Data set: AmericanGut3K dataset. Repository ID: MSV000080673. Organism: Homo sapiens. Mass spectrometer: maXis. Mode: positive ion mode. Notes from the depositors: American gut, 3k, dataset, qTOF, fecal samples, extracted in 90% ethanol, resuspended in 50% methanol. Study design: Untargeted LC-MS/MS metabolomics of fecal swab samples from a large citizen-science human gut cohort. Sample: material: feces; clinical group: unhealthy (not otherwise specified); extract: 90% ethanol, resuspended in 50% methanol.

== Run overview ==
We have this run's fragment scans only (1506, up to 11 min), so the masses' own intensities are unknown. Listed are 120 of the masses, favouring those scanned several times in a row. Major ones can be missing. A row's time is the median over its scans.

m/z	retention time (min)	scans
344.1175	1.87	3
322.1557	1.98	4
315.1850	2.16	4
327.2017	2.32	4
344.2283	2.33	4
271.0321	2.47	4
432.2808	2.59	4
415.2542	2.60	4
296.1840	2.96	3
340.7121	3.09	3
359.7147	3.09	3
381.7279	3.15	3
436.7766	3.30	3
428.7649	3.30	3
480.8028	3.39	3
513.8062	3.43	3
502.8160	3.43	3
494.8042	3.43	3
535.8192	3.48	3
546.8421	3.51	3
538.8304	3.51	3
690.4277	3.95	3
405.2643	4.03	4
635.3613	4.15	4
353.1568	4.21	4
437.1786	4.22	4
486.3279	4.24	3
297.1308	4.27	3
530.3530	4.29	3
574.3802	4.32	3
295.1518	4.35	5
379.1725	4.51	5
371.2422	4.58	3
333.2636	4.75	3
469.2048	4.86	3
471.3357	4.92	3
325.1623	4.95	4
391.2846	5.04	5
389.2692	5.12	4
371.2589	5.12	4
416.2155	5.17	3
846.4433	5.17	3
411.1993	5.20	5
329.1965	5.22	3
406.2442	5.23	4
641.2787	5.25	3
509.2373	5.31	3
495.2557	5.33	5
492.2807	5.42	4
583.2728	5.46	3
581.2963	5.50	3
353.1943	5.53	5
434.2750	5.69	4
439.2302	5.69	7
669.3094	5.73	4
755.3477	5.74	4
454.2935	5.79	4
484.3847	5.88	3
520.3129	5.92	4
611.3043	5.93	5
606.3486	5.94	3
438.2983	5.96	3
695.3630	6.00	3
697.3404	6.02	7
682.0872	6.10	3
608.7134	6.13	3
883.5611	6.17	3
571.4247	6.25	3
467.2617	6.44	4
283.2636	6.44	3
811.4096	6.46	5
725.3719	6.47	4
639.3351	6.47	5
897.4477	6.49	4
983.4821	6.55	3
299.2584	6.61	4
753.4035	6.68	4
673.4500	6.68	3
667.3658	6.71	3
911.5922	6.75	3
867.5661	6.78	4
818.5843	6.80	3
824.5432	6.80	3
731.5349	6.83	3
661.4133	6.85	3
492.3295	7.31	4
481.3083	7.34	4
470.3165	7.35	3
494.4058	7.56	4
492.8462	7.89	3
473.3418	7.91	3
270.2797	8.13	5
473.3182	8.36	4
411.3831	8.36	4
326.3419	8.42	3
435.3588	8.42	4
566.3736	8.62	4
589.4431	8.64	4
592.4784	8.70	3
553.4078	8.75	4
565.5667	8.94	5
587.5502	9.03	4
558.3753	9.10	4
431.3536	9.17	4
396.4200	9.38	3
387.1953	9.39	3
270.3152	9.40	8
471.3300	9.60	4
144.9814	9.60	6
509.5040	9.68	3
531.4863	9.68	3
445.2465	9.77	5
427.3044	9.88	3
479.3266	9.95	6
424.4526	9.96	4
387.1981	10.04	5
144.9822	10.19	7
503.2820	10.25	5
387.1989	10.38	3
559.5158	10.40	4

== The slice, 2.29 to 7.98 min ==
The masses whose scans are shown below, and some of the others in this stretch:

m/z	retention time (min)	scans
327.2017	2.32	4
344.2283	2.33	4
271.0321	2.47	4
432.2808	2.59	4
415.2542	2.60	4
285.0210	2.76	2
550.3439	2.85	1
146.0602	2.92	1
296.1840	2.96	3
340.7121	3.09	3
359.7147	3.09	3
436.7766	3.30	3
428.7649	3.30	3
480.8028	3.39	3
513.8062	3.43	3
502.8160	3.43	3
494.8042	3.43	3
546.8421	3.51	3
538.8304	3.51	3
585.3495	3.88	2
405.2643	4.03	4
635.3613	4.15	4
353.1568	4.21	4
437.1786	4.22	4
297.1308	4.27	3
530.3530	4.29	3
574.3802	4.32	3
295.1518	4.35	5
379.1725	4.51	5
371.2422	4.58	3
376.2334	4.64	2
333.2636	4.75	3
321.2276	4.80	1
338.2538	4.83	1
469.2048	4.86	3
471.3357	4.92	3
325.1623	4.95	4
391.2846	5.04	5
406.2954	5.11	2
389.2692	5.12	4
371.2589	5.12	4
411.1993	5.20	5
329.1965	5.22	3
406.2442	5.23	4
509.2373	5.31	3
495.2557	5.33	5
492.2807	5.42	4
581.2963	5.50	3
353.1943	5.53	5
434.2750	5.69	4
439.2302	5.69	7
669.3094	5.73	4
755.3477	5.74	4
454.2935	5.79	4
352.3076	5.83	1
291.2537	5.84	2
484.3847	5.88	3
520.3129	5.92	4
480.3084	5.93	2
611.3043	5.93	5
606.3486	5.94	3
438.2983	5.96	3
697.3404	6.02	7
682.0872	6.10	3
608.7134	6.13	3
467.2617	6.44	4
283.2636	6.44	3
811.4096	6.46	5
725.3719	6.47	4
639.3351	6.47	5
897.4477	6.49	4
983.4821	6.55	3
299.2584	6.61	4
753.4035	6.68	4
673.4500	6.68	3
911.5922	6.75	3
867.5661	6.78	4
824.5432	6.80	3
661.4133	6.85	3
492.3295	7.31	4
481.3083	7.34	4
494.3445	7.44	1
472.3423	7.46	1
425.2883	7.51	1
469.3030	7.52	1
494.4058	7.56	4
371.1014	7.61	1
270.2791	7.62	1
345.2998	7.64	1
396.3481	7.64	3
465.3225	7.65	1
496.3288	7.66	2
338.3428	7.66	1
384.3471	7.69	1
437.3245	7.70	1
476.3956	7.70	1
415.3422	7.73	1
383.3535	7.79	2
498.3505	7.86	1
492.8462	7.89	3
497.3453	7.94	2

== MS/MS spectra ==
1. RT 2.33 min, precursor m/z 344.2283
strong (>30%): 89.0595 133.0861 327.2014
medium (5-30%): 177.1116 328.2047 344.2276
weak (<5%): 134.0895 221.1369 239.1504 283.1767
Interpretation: C14H30O8, seen as [M+NH4]+; assigned to heptaethylene glycol, OCCOCCOCCOCCOCCOCCOCCO. Likely class: Organooxygen compounds.
Ranked candidates for C14H30O8 [M+NH4]+:
  0.97 heptaethylene glycol, OCCOCCOCCOCCOCCOCCOCCO
  0.03 other
Peak formulas, by exact mass:
  89.0595: C4H9O2+ (*CCOCCO)
  133.0861: C6H13O3+ (*CCOCCOCCO)
  177.1116: C8H17O4+ (*CCOCCOCCOCCO)
  327.2014: C14H31O8+
  344.2276: precursor

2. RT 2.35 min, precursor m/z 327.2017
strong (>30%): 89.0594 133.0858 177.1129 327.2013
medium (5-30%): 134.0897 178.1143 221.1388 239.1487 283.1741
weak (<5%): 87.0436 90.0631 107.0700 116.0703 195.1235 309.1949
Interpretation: Elutes with scan 1, and together they fit one molecule, C14H30O8, as [M+NH4]+ there and [M+H]+ here. The ion is then C14H31O8+.
Peak formulas, by exact mass:
  89.0594: C4H9O2+
  133.0858: C6H13O3+
  177.1129: C8H17O4+
  221.1388: C10H21O5+
  239.1487: C10H23O6+
  283.1741: C12H27O7+
  327.2013: precursor

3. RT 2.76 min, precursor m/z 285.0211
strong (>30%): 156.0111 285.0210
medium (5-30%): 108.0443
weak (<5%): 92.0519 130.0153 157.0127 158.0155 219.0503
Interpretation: C10H9ClN4O2S, seen as [M+H]+; assigned to Sulfachloropyridazine, Nc1ccc(S(=O)(=O)Nc2ccc(Cl)nn2)cc1. Likely class: Benzene and substituted derivatives.
Ranked candidates for C10H9ClN4O2S [M+H]+:
  0.90 Sulfachloropyridazine, Nc1ccc(S(=O)(=O)Nc2ccc(Cl)nn2)cc1
  0.04 Sulfaclozine, Nc1ccc(S(=O)(=O)Nc2cncc(Cl)n2)cc1
  0.06 other
Peak formulas, by exact mass:
  108.0443: C6H6NO+
  156.0111: C6H6NO2S+ (*S(=O)(=O)c1ccc(N)cc1)
  285.0210: precursor

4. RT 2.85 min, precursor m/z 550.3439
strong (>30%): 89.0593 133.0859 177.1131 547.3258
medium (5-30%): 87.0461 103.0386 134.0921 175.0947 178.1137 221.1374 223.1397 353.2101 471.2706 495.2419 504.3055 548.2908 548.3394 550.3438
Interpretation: Ion C23H52NO13+, likely [M+NH4]+ of C23H48O13; structure open. Likely class: Organooxygen compounds.
Ranked candidates for C23H48O13 [M+NH4]+:
  0.06 OCCOCCOCCOCCOCCOCCOCCOCCOCCOCCOCCOCO (in silico)
  0.05 OCCOCCOCCOCCOCCOCCOCCOCCOCCOCCOCC(O)CO (in silico)
  0.89 other
Peak formulas, by exact mass:
  89.0593: C4H9O2+
  103.0386: C4H7O3+
  133.0859: C6H13O3+
  221.1374: C10H21O5+

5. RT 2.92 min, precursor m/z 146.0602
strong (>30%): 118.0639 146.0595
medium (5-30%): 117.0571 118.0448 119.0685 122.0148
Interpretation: Composition C9H8NO+; not identified further.
Peak formulas, by exact mass:
  117.0571: C8H7N+•
  118.0639: C8H8N+
  146.0595: precursor

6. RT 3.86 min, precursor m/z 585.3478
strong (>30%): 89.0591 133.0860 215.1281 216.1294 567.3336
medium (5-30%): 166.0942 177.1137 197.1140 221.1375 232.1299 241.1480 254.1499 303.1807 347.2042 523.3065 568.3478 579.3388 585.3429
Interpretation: Ion C27H53O13+, likely [M+H]+ of C27H52O13; structure open.
Ranked candidates for C27H52O13 [M+H]+:
  0.17 O=C(O)CCCCCCCC(=O)OCCOCCOCCOCCOCCOCCOCCOCCOCCO (in silico)
  0.04 O=C(CCCCCCCC(=O)OCCOCCOCCOCCOCCO)OCCOCCOCCOCCO (in silico)
  0.79 other
Peak formulas, by exact mass:
  89.0591: C4H9O2+
  133.0860: C6H13O3+
  215.1281: C11H19O4+
  221.1375: C10H21O5+
  254.1499: C14H22O4+•
  303.1807: C15H27O6+
  347.2042: C17H31O7+
  567.3336: C27H51O12+
  585.3429: precursor

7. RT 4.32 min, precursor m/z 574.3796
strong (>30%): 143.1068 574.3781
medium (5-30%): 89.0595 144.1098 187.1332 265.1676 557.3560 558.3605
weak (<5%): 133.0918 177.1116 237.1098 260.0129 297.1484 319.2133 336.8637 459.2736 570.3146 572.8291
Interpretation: Ion C26H56NO12+, likely [M+NH4]+ of C26H52O12; structure open.
Ranked candidates for C26H52O12 [M+NH4]+:
  0.50 CCCCCC(=O)OCCOCCOCCOCCOCCOCCOCCOCCOCCOCCO
  0.50 other
Peak formulas, by exact mass:
  89.0595: C4H9O2+
  143.1068: C8H15O2+
  187.1332: C10H19O3+
  574.3781: precursor

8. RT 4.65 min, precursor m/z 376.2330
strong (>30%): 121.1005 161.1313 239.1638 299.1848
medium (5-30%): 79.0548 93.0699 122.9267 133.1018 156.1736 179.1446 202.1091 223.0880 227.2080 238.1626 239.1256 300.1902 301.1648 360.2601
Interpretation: Ion C18H34NO7+, likely [M+NH4]+ of C18H30O7; structure open.
Peak formulas, by exact mass:
  79.0548: C6H7+
  93.0699: C7H9+
  121.1005: C9H13+
  133.1018: C10H13+
  156.1736: C10H22N+
  161.1313: C12H17+
  239.1638: C14H23O3+
  299.1848: C16H27O5+
  301.1648: C15H25O6+

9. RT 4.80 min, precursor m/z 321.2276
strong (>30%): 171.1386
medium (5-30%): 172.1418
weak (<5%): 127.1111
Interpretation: [M+H]+ of C16H32O6, probably 2-[2-[2-(2-hydroxyethoxy)ethoxy]ethoxy]ethyl octanoate, CCCCCCCC(=O)OCCOCCOCCOCCO. Likely class: Fatty Acyls.
Ranked candidates for C16H32O6 [M+H]+:
  0.81 2-[2-[2-(2-hydroxyethoxy)ethoxy]ethoxy]ethyl octanoate, CCCCCCCC(=O)OCCOCCOCCOCCO
  0.19 other
Peak formulas, by exact mass:
  171.1386: C10H19O2+ (*CCOC(=O)CCCCCCC)

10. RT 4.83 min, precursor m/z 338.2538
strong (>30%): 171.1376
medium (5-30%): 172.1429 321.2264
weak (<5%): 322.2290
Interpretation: Comes out with scan 9, and together they fit one molecule, C16H32O6, as [M+H]+ there and [M+NH4]+ here. That would make the ion C16H36NO6+.
Peak formulas, by exact mass:
  171.1376: C10H19O2+
  321.2264: C16H33O6+

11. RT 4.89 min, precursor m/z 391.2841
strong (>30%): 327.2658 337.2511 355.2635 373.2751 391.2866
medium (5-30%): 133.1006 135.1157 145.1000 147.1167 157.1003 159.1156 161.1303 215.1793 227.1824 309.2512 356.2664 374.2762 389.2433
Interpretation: Composition C24H39O4+; not identified further. Likely class: Steroids and steroid derivatives.
Ranked candidates for C24H38O4 [M+H]+:
  0.06 12alpha-hydroxy-3-oxo-5beta-cholan-24-oate, CC(CCC(=O)O)C1CCC2C3CCC4CC(=O)CCC4(C)C3CC(O)C12C
  0.04 3beta-Hydroxy-11-oxo-5beta-cholan-24-oic Acid, CC(CCC(=O)O)C1CCC2C3CCC4CC(O)CCC4(C)C3C(=O)CC12C
  0.04 3a,7k-chenodeoxy-cholic-acid, CC(CCC(=O)O)C1CCC2C3C(=O)CC4CC(O)CCC4(C)C3CCC12C
  0.86 other
Peak formulas, by exact mass:
  133.1006: C10H13+
  135.1157: C10H15+
  145.1000: C11H13+
  147.1167: C11H15+
  157.1003: C12H13+
  159.1156: C12H15+
  215.1793: C16H23+
  327.2658: C23H35O+
  337.2511: C24H33O+
  355.2635: C24H35O2+
  373.2751: C24H37O3+
  391.2866: precursor

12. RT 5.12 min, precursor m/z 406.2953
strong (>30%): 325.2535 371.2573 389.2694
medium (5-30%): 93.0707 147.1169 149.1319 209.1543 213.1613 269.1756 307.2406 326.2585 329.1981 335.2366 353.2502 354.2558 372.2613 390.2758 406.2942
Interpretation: Composition C24H40NO4+; not identified further. Likely class: Steroids and steroid derivatives.
Peak formulas, by exact mass:
  93.0707: C7H9+
  147.1169: C11H15+
  149.1319: C11H17+
  209.1543: C13H21O2+
  269.1756: C15H25O4+
  307.2406: C23H31+
  325.2535: C23H33O+
  335.2366: C24H31O+
  371.2573: C24H35O3+
  389.2694: C24H37O4+
  390.2758: C24H38O4+•
  406.2942: precursor

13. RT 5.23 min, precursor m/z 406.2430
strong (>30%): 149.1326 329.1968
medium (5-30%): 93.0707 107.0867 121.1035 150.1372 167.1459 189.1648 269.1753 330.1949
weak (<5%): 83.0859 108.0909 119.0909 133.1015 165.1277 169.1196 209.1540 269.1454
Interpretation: Ion C19H36NO8+, likely [M+NH4]+ of C19H32O8; structure open. Likely class: Carboxylic acids and derivatives.
Peak formulas, by exact mass:
  83.0859: C6H11+
  93.0707: C7H9+
  149.1326: C11H17+
  209.1540: C13H21O2+
  269.1753: C15H25O4+
  329.1968: C17H29O6+

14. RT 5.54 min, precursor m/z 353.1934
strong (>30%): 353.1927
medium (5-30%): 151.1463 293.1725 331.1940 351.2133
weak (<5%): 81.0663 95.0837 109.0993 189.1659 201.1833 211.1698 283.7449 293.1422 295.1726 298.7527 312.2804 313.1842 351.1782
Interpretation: Composition C17H30NaO6+; not identified further.
Peak formulas, by exact mass:
  201.1833: C12H25O2+
  211.1698: C13H23O2+
  293.1725: C15H26NaO4+
  353.1927: precursor

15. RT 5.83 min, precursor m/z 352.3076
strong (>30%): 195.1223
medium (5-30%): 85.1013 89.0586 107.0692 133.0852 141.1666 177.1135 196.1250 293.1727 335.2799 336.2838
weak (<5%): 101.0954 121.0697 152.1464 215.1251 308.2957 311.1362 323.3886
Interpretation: Ion C18H42NO5+, likely [M+NH4]+ of C18H38O5; structure open. Likely class: Organooxygen compounds.
Ranked candidates for C18H38O5 [M+NH4]+:
  0.49 2-[2-[2-(2-decoxyethoxy)ethoxy]ethoxy]ethanol, CCCCCCCCCCOCCOCCOCCOCCO
  0.06 2-[2-[2-[2-(2-methylnonoxy)ethoxy]ethoxy]ethoxy]ethanol, CCCCCCCC(C)COCCOCCOCCOCCO
  0.06 2-[2-[2-[2-(8-methylnonoxy)ethoxy]ethoxy]ethoxy]ethanol, CC(C)CCCCCCCOCCOCCOCCOCCO
  0.04 2-[2-[2-[2-(2-propylheptoxy)ethoxy]ethoxy]ethoxy]ethanol, CCCCCC(CCC)COCCOCCOCCOCCO
  0.35 other
Peak formulas, by exact mass:
  85.1013: C6H13+
  107.0692: C4H11O3+
  195.1223: C8H19O5+
  335.2799: C18H39O5+

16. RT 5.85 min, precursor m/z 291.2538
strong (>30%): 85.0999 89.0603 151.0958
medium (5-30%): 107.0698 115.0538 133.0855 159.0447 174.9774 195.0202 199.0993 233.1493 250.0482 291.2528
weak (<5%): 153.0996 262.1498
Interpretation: Ion C16H35O4+, likely [M+H]+ of C16H34O4; structure open. Likely class: Organooxygen compounds.
Peak formulas, by exact mass:
  107.0698: C4H11O3+
  151.0958: C6H15O4+
  291.2528: precursor

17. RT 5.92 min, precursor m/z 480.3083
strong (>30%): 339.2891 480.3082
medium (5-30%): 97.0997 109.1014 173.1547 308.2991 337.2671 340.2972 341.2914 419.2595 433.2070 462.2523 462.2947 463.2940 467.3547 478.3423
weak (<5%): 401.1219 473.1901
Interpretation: lysophosphatidylethanolamine; LPE 18:1; C23H46NO7P; [M+H]+. The chain is known only by its carbons and double bonds.
Peak formulas, by exact mass:
  109.1014: C8H13+
  339.2891: C21H39O3+
  462.2947: C23H45NO6P+
  480.3082: precursor

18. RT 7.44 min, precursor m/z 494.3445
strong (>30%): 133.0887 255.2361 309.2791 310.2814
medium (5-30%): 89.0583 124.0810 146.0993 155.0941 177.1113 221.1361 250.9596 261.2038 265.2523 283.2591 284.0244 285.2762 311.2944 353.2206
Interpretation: Ion formula probably C28H48NO6+. This scan alone may not settle the call.

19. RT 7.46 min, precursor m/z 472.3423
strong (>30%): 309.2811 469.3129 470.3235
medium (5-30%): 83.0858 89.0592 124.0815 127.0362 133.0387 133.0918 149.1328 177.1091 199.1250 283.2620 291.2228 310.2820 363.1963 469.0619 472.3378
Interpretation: Ion formula probably C29H46NO4+.

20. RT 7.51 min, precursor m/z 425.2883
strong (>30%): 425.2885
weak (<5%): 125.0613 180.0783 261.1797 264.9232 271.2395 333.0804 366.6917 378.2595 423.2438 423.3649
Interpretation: Ion formula probably C22H42NaO6+. This scan alone may not settle the call.

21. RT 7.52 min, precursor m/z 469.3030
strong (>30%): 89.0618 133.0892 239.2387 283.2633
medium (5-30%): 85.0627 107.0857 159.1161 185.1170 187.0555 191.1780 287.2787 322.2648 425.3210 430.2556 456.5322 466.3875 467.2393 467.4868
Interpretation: Fragments with one fitting formula: 159.1161 C12H15+, 107.0857 C8H11+. Formula: undetermined. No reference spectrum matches.

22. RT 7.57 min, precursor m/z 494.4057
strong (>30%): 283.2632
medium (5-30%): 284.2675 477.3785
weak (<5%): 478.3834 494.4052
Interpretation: Composition C26H56NO7+; not identified further. Some main peaks are unassigned, so the spectrum may be mixed.

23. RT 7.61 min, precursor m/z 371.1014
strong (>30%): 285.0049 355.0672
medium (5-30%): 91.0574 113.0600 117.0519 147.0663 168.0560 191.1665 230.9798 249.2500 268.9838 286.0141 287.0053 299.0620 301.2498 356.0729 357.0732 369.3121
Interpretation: Likely siloxane background ion.

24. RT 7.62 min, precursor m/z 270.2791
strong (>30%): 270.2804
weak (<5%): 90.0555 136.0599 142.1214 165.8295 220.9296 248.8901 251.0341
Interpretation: Ion formula probably C17H36NO+.

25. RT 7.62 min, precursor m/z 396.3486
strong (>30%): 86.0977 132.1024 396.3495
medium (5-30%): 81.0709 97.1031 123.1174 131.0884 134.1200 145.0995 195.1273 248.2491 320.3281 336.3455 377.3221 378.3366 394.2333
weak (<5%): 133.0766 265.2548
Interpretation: Likely the lipid FA 18:1 amide of leucine (C24H45NO3, [M+H]+).
Peak formulas, by exact mass:
  123.1174: C9H15+
  132.1024: C6H14NO2+
  378.3366: C24H44NO2+
  396.3495: precursor

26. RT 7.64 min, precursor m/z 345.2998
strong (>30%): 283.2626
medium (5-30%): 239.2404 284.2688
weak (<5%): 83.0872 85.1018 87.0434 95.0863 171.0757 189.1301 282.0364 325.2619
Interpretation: Likely 2-(2-hydroxyethoxy)ethyl hexadecanoate, CCCCCCCCCCCCCCCC(=O)OCCOCCO or a close isomer (C20H40O4, [M+H]+). Likely class: Fatty Acyls.
Peak formulas, by exact mass:
  85.1018: C6H13+
  283.2626: C18H35O2+

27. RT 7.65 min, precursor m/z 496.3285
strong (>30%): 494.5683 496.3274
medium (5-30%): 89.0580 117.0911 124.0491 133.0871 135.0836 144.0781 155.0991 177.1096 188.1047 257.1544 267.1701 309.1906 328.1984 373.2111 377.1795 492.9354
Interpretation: Ion formula probably C27H46NO7+. The call may need more than this one scan.

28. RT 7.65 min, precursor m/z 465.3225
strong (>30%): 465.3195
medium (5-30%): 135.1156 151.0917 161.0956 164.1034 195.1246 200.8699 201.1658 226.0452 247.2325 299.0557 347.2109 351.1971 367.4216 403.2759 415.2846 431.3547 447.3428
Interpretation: Ion formula probably C27H45O6+. This scan alone may not settle the call.

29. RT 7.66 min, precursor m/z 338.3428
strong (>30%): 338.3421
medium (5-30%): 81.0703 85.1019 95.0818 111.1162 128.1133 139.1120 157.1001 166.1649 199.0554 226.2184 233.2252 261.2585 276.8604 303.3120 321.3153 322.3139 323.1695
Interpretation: Ion formula probably C22H44NO+.

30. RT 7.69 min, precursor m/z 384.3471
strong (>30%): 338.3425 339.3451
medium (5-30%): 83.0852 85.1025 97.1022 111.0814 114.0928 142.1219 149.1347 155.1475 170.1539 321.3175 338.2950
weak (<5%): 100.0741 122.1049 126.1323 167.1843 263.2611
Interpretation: Composition C23H46NO3+; not identified further. This scan alone may not settle the call.
Peak formulas, by exact mass:
  83.0852: C6H11+
  142.1219: C8H16NO+
  170.1539: C10H20NO+
  338.3425: C22H44NO+

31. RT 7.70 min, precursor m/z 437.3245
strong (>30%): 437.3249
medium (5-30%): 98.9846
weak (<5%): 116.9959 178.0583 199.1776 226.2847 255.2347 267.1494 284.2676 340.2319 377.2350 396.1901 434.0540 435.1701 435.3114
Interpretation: Ion formula probably C24H46NaO5+. This ion alone may not settle the call.

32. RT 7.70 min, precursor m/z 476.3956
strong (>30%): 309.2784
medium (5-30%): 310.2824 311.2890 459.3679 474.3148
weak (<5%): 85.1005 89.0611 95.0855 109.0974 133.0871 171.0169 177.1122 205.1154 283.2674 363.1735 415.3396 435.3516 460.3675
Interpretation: Composition C26H54NO6+; not identified further. Some main peaks are unassigned, so the spectrum may be mixed.

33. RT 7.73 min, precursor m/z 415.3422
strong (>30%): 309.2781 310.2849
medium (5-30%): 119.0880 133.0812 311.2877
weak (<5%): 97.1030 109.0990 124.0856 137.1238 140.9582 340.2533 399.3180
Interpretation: Tentatively 2-[2-(2-hydroxyethoxy)ethoxy]ethyl (Z)-octadec-9-enoate, CCCCCCCCC=CCCCCCCCC(=O)OCCOCCOCCO or a related isomer (C24H46O5, [M+H]+). Likely class: Fatty Acyls. This scan alone may not settle the call.
Peak formulas, by exact mass:
  309.2781: C20H37O2+

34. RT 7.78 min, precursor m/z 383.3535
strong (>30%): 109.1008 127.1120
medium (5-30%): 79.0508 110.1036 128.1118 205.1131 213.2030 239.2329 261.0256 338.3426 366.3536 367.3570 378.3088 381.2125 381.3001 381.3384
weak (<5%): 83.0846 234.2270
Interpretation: Ion C24H47O3+, likely [M+H]+ of C24H46O3; structure open. This scan alone may not settle the call.
Peak formulas, by exact mass:
  83.0846: C6H11+
  109.1008: C8H13+
  127.1120: C8H15O+

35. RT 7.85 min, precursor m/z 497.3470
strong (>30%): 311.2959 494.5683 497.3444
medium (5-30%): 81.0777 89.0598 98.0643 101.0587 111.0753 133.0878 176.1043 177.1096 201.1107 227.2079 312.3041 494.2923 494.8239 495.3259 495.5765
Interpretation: Ion formula probably C28H49O7+.

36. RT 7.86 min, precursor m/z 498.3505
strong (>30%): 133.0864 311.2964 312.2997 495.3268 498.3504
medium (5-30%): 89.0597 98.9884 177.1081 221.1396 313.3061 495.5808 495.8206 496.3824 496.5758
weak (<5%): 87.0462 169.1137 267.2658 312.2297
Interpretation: Ion formula probably C28H49O7+. What was isolated is the M+1 isotope of that ion.

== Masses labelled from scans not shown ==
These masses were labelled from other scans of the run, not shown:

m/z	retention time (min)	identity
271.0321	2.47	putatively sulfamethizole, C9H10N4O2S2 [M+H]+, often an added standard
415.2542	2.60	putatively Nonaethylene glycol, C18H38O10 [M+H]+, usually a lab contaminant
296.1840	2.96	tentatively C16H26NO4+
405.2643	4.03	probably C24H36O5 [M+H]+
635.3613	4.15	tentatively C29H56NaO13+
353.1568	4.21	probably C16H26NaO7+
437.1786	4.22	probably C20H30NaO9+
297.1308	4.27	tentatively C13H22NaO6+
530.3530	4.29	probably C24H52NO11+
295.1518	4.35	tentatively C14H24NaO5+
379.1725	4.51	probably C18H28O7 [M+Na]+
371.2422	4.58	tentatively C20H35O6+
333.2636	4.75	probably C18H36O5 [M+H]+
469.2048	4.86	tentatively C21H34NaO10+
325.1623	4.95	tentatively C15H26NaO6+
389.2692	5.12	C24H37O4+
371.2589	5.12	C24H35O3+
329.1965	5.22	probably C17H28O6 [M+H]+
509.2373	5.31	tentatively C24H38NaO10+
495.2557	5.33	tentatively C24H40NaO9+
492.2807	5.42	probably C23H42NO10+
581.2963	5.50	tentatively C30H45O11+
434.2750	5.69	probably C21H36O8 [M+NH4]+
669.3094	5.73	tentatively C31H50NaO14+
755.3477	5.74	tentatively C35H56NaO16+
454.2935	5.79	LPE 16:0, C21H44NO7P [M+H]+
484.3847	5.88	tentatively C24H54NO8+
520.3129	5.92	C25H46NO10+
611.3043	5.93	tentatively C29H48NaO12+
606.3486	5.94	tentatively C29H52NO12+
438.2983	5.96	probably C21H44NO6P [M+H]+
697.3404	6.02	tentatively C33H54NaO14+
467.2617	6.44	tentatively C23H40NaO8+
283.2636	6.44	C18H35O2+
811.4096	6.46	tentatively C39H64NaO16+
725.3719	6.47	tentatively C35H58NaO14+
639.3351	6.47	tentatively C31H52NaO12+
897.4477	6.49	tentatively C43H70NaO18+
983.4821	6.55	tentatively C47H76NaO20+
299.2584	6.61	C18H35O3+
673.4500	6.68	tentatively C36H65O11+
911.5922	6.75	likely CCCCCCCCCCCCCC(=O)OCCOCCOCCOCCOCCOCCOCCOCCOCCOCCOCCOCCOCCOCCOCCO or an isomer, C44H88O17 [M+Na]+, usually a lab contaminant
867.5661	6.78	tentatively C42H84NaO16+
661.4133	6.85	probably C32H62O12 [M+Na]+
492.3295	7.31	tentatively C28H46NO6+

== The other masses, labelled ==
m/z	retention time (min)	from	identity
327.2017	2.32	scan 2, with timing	probably [M+H]+ of the molecule that gives 344.2283 (heptaethylene glycol), usually a lab contaminant
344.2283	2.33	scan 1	heptaethylene glycol, C14H30O8 [M+NH4]+, usually a lab contaminant
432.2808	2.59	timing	probably [M+NH4]+ of the molecule that gives 415.2542 (putatively Nonaethylene glycol), usually a lab contaminant
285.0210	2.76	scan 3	Sulfachloropyridazine, C10H9ClN4O2S [M+H]+, often an added standard
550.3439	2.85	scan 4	probably C23H48O13 [M+NH4]+
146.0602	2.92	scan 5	C9H8NO+
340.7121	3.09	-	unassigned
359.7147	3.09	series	likely a PEG-type polymer or detergent, one of a series with steps of C2H4O
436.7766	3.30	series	likely a PEG-type polymer or detergent, one of a series with steps of C2H4O
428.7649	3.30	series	likely a PEG-type polymer or detergent, one of a series with steps of C2H4O
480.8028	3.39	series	likely a PEG-type polymer or detergent, one of a series with steps of C2H4O
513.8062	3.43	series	likely a PEG-type polymer or detergent, one of a series with steps of C2H4O
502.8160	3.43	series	likely a PEG-type polymer or detergent, one of a series with steps of C2H4O
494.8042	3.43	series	likely a PEG-type polymer or detergent, one of a series with steps of C2H4O
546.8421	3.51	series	likely a PEG-type polymer or detergent, one of a series with steps of C2H4O
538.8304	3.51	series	likely a PEG-type polymer or detergent, one of a series with steps of C2H4O
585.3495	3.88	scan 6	probably C27H52O13 [M+H]+, in a PEG-type series, so probably a contaminant
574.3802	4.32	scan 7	probably C26H52O12 [M+NH4]+
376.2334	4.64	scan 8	probably C18H30O7 [M+NH4]+
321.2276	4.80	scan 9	likely 2-[2-[2-(2-hydroxyethoxy)ethoxy]ethoxy]ethyl octanoate, C16H32O6 [M+H]+, usually a lab contaminant
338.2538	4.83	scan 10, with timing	probably [M+NH4]+ of the molecule that gives 321.2276 (C16H32O6), usually a lab contaminant
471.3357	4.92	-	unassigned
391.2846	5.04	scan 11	C24H39O4+
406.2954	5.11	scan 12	C24H40NO4+
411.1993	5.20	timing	probably [M+Na]+ of the molecule that gives 406.2442 (C19H32O8)
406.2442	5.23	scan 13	probably C19H32O8 [M+NH4]+
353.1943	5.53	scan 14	C17H30NaO6+
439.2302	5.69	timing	probably [M+Na]+ of the molecule that gives 434.2750 (C21H36O8)
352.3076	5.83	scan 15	probably C18H38O5 [M+NH4]+
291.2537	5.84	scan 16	probably C16H34O4 [M+H]+
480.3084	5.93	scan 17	LPE 18:1, C23H46NO7P [M+H]+
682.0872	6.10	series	likely a PEG-type polymer or detergent, one of a series with steps of C2H4O
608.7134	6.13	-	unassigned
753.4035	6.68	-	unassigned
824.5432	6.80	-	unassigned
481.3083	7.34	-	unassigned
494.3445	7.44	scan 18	tentatively C28H48NO6+
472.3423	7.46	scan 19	tentatively C29H46NO4+
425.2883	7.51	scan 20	tentatively C22H42NaO6+
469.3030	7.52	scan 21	unassigned
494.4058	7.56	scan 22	probably C26H56NO7+ (the spectrum may be mixed)
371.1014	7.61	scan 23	probably a siloxane background ion
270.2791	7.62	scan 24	tentatively C17H36NO+
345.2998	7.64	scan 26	likely 2-(2-hydroxyethoxy)ethyl hexadecanoate or an isomer, C20H40O4 [M+H]+, usually a lab contaminant
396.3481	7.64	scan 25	likely FA 18:1 amide of leucine, C24H45NO3 [M+H]+
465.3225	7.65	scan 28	tentatively C27H45O6+
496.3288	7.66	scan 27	tentatively C27H46NO7+
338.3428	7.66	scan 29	tentatively C22H44NO+
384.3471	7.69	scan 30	probably C23H46NO3+
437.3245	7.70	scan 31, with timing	probably [M+Na]+ of the molecule that gives 415.3422 (C24H46O5), usually a lab contaminant
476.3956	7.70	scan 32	probably C26H54NO6+ (the spectrum may be mixed)
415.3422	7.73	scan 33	tentatively 2-[2-(2-hydroxyethoxy)ethoxy]ethyl (Z)-octadec-9-enoate or an isomer, C24H46O5 [M+H]+, usually a lab contaminant
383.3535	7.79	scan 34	probably C24H46O3 [M+H]+
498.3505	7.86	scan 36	perhaps an isotope peak of C28H49O7+
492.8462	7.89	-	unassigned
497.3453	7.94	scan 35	tentatively C28H49O7+

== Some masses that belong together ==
- At 2.33 min, 2 masses probably come from one molecule, heptaethylene glycol (C14H30O8), usually a lab contaminant: 344.2283 [M+NH4]+ and 327.2017 [M+H]+.
- At 2.60 min, 2 masses probably come from one molecule, putatively Nonaethylene glycol (C18H38O10), usually a lab contaminant: 415.2542 [M+H]+ and 432.2808 [M+NH4]+.
- At 4.80 min, 2 masses probably come from one molecule, likely 2-[2-[2-(2-hydroxyethoxy)ethoxy]ethoxy]ethyl octanoate (C16H32O6), usually a lab contaminant: 321.2276 [M+H]+ and 338.2538 [M+NH4]+.
- At 5.23 min, 2 masses probably come from one molecule, C19H32O8: 406.2442 [M+NH4]+ and 411.1993 [M+Na]+.
- At 5.69 min, 2 masses probably come from one molecule, C21H36O8: 434.2750 [M+NH4]+ and 439.2302 [M+Na]+.
- At 7.73 min, 2 masses probably come from one molecule, tentatively 2-[2-(2-hydroxyethoxy)ethoxy]ethyl (Z)-octadec-9-enoate or an isomer (C24H46O5), usually a lab contaminant: 415.3422 [M+H]+ and 437.3245 [M+Na]+.